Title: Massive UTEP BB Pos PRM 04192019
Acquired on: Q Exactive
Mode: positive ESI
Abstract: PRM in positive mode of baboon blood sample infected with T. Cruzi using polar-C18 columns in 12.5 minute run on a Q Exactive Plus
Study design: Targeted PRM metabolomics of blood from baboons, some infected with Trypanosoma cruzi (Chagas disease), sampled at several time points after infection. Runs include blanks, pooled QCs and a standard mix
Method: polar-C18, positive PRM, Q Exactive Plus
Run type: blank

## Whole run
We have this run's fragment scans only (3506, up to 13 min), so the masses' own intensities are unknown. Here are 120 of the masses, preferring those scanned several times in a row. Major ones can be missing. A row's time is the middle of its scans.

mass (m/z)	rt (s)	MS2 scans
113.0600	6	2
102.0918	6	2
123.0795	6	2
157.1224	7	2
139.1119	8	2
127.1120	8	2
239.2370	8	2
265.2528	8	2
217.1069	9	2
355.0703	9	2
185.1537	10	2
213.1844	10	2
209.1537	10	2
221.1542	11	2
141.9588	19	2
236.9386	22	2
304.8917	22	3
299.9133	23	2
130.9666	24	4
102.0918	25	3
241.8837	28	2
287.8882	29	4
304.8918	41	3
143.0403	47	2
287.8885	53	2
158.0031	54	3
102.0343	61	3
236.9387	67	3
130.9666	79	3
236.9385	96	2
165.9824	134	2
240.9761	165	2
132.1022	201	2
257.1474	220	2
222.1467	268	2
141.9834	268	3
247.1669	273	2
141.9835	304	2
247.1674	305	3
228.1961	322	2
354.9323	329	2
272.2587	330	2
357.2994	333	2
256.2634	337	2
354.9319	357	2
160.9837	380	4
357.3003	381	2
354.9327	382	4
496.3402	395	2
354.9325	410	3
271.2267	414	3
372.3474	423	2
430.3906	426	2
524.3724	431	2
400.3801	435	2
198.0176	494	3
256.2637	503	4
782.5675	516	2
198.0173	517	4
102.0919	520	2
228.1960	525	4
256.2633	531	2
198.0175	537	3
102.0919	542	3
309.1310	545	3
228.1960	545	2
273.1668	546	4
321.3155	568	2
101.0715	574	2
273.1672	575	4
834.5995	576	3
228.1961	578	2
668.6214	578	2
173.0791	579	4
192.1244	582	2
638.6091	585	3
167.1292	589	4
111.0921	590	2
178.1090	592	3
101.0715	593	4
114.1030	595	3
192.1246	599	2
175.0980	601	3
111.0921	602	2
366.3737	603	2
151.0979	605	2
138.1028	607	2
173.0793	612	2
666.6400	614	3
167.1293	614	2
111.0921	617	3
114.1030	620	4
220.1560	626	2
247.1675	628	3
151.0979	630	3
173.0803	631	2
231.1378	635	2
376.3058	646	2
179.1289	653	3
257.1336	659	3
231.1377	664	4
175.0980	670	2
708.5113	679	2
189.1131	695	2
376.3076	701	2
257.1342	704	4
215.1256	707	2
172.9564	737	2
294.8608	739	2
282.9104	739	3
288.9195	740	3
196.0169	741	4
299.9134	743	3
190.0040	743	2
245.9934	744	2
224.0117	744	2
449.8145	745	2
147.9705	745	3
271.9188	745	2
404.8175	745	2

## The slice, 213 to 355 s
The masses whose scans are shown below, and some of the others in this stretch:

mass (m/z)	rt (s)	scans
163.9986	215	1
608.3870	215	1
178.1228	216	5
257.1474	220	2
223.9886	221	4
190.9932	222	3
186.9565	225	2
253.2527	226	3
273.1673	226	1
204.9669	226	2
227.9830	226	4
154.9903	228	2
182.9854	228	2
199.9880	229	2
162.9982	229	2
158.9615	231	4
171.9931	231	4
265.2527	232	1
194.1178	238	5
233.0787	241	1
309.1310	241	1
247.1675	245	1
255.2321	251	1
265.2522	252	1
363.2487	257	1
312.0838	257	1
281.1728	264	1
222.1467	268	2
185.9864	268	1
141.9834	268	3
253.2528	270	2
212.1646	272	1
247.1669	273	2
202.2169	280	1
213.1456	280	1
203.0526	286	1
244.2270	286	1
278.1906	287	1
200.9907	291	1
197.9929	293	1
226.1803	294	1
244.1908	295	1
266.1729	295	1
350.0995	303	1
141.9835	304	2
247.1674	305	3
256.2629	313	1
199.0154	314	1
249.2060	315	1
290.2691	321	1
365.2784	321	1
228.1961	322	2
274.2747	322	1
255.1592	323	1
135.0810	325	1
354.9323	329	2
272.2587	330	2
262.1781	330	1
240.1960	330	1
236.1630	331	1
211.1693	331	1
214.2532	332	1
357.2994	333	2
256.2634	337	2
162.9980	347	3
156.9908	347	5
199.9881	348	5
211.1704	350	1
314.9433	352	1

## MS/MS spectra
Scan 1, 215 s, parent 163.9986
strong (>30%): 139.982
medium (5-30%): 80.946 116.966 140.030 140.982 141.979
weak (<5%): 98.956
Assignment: Reads as inorganic or metal-containing ion. (p = 0.80)

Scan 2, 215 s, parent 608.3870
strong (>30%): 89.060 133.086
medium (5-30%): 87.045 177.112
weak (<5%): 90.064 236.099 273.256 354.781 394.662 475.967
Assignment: [M+NH4]+ of C26H54O14: HO-PEG13-OH, OCCOCCOCCOCCOCCOCCOCCOCCOCCOCCOCCOCCOCCO. (p = 0.96). Class: Organooxygen compounds.
Peak assignments:
  m/z 177.112 C8H17O4+ (piece *CCOCCOCCOCCO)
  m/z 133.086 C6H13O3+ (piece *CCOCCOCCO)
  m/z 89.060 C4H9O2+ (piece *CCOCCO)
  m/z 87.045 C4H7O2+
Ranked candidates for C26H54O14 [M+NH4]+:
  HO-PEG13-OH, OCCOCCOCCOCCOCCOCCOCCOCCOCCOCCOCCOCCOCCO (96%)
  something else (4%)

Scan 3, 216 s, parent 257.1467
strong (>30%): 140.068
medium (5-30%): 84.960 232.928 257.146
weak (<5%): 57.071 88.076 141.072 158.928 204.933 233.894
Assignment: Composition C10H22N2NaO4+; not identified further. (p = 0.96).
Peak assignments:
  m/z 257.146 precursor
  m/z 140.068 C5H11NNaO2+
  m/z 88.076 C4H10NO+

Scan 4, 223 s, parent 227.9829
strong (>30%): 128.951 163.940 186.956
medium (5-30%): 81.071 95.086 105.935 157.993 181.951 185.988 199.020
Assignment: Likely iron adduct ion: FeC6H8N2O4+. A better scan would help confirm this. (p = 0.75)

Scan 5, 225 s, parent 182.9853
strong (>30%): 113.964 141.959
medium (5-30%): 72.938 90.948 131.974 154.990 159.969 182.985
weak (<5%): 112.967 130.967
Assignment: Reads as inorganic or metal-containing ion. (p = 0.80)

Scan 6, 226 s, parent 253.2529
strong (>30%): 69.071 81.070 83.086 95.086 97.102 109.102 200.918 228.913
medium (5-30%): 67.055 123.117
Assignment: Likely formula C17H32O ([M+H]+, ion C17H33O+). (p = 0.79).
Peak assignments:
  m/z 123.117 C9H15+
  m/z 109.102 C8H13+
  m/z 97.102 C7H13+
  m/z 95.086 C7H11+
  m/z 83.086 C6H11+
  m/z 81.070 C6H9+
  m/z 69.071 C5H9+
  m/z 67.055 C5H7+

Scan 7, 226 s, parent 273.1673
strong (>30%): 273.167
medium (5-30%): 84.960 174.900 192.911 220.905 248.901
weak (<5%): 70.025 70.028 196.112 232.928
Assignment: Fragments with one fitting formula: 70.028 C3H4NO+.

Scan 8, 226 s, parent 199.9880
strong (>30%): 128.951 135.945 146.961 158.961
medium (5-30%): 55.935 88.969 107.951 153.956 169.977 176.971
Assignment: Reads as inorganic or metal-containing ion. (p = 0.80)

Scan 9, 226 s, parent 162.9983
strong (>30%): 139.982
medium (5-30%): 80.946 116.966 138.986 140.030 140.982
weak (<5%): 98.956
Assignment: Reads as inorganic or metal-containing ion. (p = 0.80)

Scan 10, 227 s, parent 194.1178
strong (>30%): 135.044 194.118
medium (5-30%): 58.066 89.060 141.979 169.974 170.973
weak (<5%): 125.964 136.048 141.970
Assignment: Likely formula C11H15NO2 ([M+H]+, ion C11H16NO2+). (p = 0.83).
Peak assignments:
  m/z 194.118 precursor
  m/z 135.044 C8H7O2+ loss of C3H9N
  m/z 58.066 C3H8N+
Ranked candidates for C11H15NO2 [M+H]+:
  1,3-Benzodioxolylbutanamine, CCC(N)Cc1ccc2c(c1)OCO2 (14%)
  CNC(C)Cc1cccc(C(=O)O)c1 (in silico) (3%)
  something else (83%)

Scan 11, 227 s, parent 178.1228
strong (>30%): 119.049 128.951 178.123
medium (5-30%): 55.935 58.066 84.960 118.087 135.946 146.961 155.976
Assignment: Ion formula probably C11H16NO+. This spectrum alone may not be enough to confirm it.

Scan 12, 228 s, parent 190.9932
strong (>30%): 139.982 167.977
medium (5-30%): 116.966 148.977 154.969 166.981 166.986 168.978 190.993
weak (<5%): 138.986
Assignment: Reads as inorganic or metal-containing ion. (p = 0.80)

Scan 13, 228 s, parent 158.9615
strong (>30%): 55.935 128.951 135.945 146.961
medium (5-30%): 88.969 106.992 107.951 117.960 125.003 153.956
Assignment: Reads as salt cluster ion. (p = 0.80)

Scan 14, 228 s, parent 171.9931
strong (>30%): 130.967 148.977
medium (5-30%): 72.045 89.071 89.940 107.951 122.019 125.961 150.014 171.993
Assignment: Reads as inorganic or metal-containing ion. (p = 0.80)

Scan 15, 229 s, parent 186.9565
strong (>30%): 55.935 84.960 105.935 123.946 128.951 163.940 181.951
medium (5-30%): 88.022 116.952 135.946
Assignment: Reads as inorganic or metal-containing ion. (p = 0.80)

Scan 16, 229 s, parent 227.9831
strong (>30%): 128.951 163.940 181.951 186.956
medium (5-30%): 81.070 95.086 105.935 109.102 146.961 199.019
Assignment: Unknown.

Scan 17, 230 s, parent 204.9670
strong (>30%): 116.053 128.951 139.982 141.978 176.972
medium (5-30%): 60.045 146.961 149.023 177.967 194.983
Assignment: Reads as inorganic or metal-containing ion. (p = 0.80)

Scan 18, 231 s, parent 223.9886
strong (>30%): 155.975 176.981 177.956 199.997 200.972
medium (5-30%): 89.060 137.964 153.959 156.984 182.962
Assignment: Reads as inorganic or metal-containing ion. (p = 0.80)

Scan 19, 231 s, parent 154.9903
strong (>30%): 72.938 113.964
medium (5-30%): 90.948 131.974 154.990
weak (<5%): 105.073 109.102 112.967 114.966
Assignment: Reads as inorganic or metal-containing ion. (p = 0.80)

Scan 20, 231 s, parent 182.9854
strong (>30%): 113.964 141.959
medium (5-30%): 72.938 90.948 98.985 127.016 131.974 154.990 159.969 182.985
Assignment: Reads as inorganic or metal-containing ion. (p = 0.80)

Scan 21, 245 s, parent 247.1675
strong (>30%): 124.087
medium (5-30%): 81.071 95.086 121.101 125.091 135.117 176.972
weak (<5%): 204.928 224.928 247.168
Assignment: Composition C12H19N6+; not identified further. (p = 0.98).
Peak assignments:
  m/z 247.168 precursor
  m/z 124.087 C6H10N3+
  m/z 95.086 C7H11+
  m/z 81.071 C6H9+

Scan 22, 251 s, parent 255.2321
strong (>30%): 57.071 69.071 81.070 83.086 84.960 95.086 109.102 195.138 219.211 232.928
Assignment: Composition C16H31O2+; not identified further. (p = 1.00).
Peak assignments:
  m/z 219.211 C16H27+ loss of 2 H2O
  m/z 109.102 C8H13+
  m/z 95.086 C7H11+
  m/z 83.086 C6H11+
  m/z 81.070 C6H9+
  m/z 69.071 C5H9+
  m/z 57.071 C4H9+

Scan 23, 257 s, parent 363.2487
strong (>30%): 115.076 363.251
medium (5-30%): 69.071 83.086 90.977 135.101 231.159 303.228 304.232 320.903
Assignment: Candidate ion formulas, none certain: C17H35N2O6+, score 0.64. Assuming C17H35N2O6+: fragment formulas: 303.228 C15H31N2O4+, 231.159 C12H23O4+, 135.101 C6H15O3+, 115.076 C6H11O2+, 83.086 C6H11+, 69.071 C5H9+. Neutral losses: C2H4O2 to 303.228.

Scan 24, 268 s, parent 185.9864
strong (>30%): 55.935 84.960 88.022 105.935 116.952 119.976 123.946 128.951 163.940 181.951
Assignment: Reads as inorganic or metal-containing ion. (p = 0.80)

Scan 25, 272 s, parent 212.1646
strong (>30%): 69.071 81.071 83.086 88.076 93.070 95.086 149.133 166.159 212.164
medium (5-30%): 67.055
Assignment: Composition C12H22NO2+; not identified further. (p = 1.00).
Peak assignments:
  m/z 212.164 precursor
  m/z 166.159 C11H20N+ loss of CH2O2
  m/z 149.133 C11H17+ loss of CH5NO2
  m/z 95.086 C7H11+
  m/z 93.070 C7H9+
  m/z 88.076 C4H10NO+
  m/z 83.086 C6H11+
  m/z 81.071 C6H9+
  m/z 69.071 C5H9+
  m/z 67.055 C5H7+

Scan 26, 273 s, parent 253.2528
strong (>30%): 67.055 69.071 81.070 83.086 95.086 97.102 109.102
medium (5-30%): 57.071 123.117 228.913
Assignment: Likely formula C17H32O ([M+H]+, ion C17H33O+). (p = 0.81).
Peak assignments:
  m/z 123.117 C9H15+
  m/z 109.102 C8H13+
  m/z 97.102 C7H13+
  m/z 95.086 C7H11+
  m/z 83.086 C6H11+
  m/z 81.070 C6H9+
  m/z 69.071 C5H9+
  m/z 67.055 C5H7+
  m/z 57.071 C4H9+

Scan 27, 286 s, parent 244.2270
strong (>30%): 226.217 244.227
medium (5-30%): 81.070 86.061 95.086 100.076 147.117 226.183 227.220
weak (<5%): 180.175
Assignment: Likely formula C14H29NO2 ([M+H]+, ion C14H30NO2+). (p = 0.83).
Peak assignments:
  m/z 244.227 precursor
  m/z 226.217 C14H28NO+ loss of H2O
  m/z 180.175 C12H22N+
  m/z 100.076 C5H10NO+
  m/z 95.086 C7H11+
  m/z 86.061 C4H8NO+
  m/z 81.070 C6H9+

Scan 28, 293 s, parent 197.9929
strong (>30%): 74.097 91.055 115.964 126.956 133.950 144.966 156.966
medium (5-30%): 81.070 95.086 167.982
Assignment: Neutral losses: CH2O to 167.982.

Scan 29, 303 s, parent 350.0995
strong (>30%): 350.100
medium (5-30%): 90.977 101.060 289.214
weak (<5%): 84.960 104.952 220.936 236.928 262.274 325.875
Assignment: Composition C18H17NNaO5+; not identified further. Another ion of the same compound would help confirm this.

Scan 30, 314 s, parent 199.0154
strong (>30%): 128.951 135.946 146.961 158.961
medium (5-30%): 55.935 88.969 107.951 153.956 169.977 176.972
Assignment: Reads as inorganic or metal-containing ion. (p = 0.80)

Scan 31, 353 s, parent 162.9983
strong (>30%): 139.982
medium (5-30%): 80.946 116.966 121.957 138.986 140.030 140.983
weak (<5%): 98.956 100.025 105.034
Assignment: Reads as inorganic or metal-containing ion. (p = 0.80)

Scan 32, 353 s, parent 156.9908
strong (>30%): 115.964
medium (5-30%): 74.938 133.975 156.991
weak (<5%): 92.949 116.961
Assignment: Reads as inorganic or metal-containing ion. (p = 0.80)

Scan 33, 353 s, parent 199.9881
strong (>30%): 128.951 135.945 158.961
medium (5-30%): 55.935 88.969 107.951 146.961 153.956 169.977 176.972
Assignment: Reads as inorganic or metal-containing ion. (p = 0.80)

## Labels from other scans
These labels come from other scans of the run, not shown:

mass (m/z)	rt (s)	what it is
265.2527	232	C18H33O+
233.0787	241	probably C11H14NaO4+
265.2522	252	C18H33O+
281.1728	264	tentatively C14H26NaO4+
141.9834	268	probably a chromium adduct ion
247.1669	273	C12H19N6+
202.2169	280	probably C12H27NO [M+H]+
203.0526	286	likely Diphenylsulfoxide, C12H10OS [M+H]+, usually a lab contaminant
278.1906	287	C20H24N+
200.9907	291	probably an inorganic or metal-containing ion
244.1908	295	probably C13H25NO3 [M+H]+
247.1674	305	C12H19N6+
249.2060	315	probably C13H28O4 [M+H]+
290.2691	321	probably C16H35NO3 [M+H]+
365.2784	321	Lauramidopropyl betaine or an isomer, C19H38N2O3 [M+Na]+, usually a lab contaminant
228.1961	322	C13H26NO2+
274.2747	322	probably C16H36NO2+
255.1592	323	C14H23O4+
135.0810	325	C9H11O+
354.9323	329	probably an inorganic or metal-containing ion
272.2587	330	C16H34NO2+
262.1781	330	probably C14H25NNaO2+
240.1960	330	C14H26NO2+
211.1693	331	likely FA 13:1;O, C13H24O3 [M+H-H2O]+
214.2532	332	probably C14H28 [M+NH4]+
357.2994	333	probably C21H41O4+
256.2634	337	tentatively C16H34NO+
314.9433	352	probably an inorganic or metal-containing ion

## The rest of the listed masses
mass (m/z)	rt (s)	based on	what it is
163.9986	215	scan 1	probably an inorganic or metal-containing ion
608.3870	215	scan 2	HO-PEG13-OH, C26H54O14 [M+NH4]+, usually a lab contaminant
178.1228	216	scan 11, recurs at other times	tentatively C11H16NO+ (perhaps background, or a peak's tail)
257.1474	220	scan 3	C10H22N2NaO4+
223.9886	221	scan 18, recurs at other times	probably an inorganic or metal-containing ion (perhaps background, or a peak's tail)
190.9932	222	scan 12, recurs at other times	probably an inorganic or metal-containing ion (perhaps background, or a peak's tail)
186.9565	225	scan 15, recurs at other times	probably an inorganic or metal-containing ion (perhaps background, or a peak's tail)
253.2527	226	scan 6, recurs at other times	probably C17H32O [M+H]+ (perhaps background, or a peak's tail)
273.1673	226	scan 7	unassigned
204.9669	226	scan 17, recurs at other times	probably an inorganic or metal-containing ion (perhaps background, or a peak's tail)
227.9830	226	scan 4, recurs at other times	probably an iron adduct ion (perhaps background, or a peak's tail)
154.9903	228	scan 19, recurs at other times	probably an inorganic or metal-containing ion (perhaps background, or a peak's tail)
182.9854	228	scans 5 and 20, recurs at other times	probably an inorganic or metal-containing ion (perhaps background, or a peak's tail)
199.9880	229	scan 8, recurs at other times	probably an inorganic or metal-containing ion (perhaps background, or a peak's tail)
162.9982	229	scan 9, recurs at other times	probably an inorganic or metal-containing ion (perhaps background, or a peak's tail)
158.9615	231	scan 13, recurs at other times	probably a salt cluster ion (perhaps background, or a peak's tail)
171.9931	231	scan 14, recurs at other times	probably an inorganic or metal-containing ion (perhaps background, or a peak's tail)
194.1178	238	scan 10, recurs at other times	probably C11H15NO2 [M+H]+ (perhaps background, or a peak's tail)
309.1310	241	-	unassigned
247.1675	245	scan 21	C12H19N6+
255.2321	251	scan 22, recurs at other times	C16H31O2+ (perhaps background, or a peak's tail)
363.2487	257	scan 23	unassigned
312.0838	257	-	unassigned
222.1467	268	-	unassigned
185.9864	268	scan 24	probably an inorganic or metal-containing ion
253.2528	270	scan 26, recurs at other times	probably C17H32O [M+H]+ (perhaps background, or a peak's tail)
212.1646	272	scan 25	C12H22NO2+
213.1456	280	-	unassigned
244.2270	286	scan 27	probably C14H29NO2 [M+H]+
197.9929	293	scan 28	unassigned
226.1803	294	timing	probably [M+H-H2O]+ of the molecule that gives 244.1908 (C13H25NO3)
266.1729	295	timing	probably [M+Na]+ of the molecule that gives 244.1908 (C13H25NO3)
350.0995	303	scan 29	probably C18H17NNaO5+
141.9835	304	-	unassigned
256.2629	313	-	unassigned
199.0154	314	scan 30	probably an inorganic or metal-containing ion
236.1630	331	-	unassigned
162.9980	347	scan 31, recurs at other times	probably an inorganic or metal-containing ion (perhaps background, or a peak's tail)
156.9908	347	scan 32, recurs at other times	probably an inorganic or metal-containing ion (perhaps background, or a peak's tail)
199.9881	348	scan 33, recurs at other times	probably an inorganic or metal-containing ion (perhaps background, or a peak's tail)
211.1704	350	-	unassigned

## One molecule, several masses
- At 295 s, 3 masses probably come from one molecule, C13H25NO3: 244.1908 [M+H]+, 266.1729 [M+Na]+ and 226.1803 [M+H-H2O]+.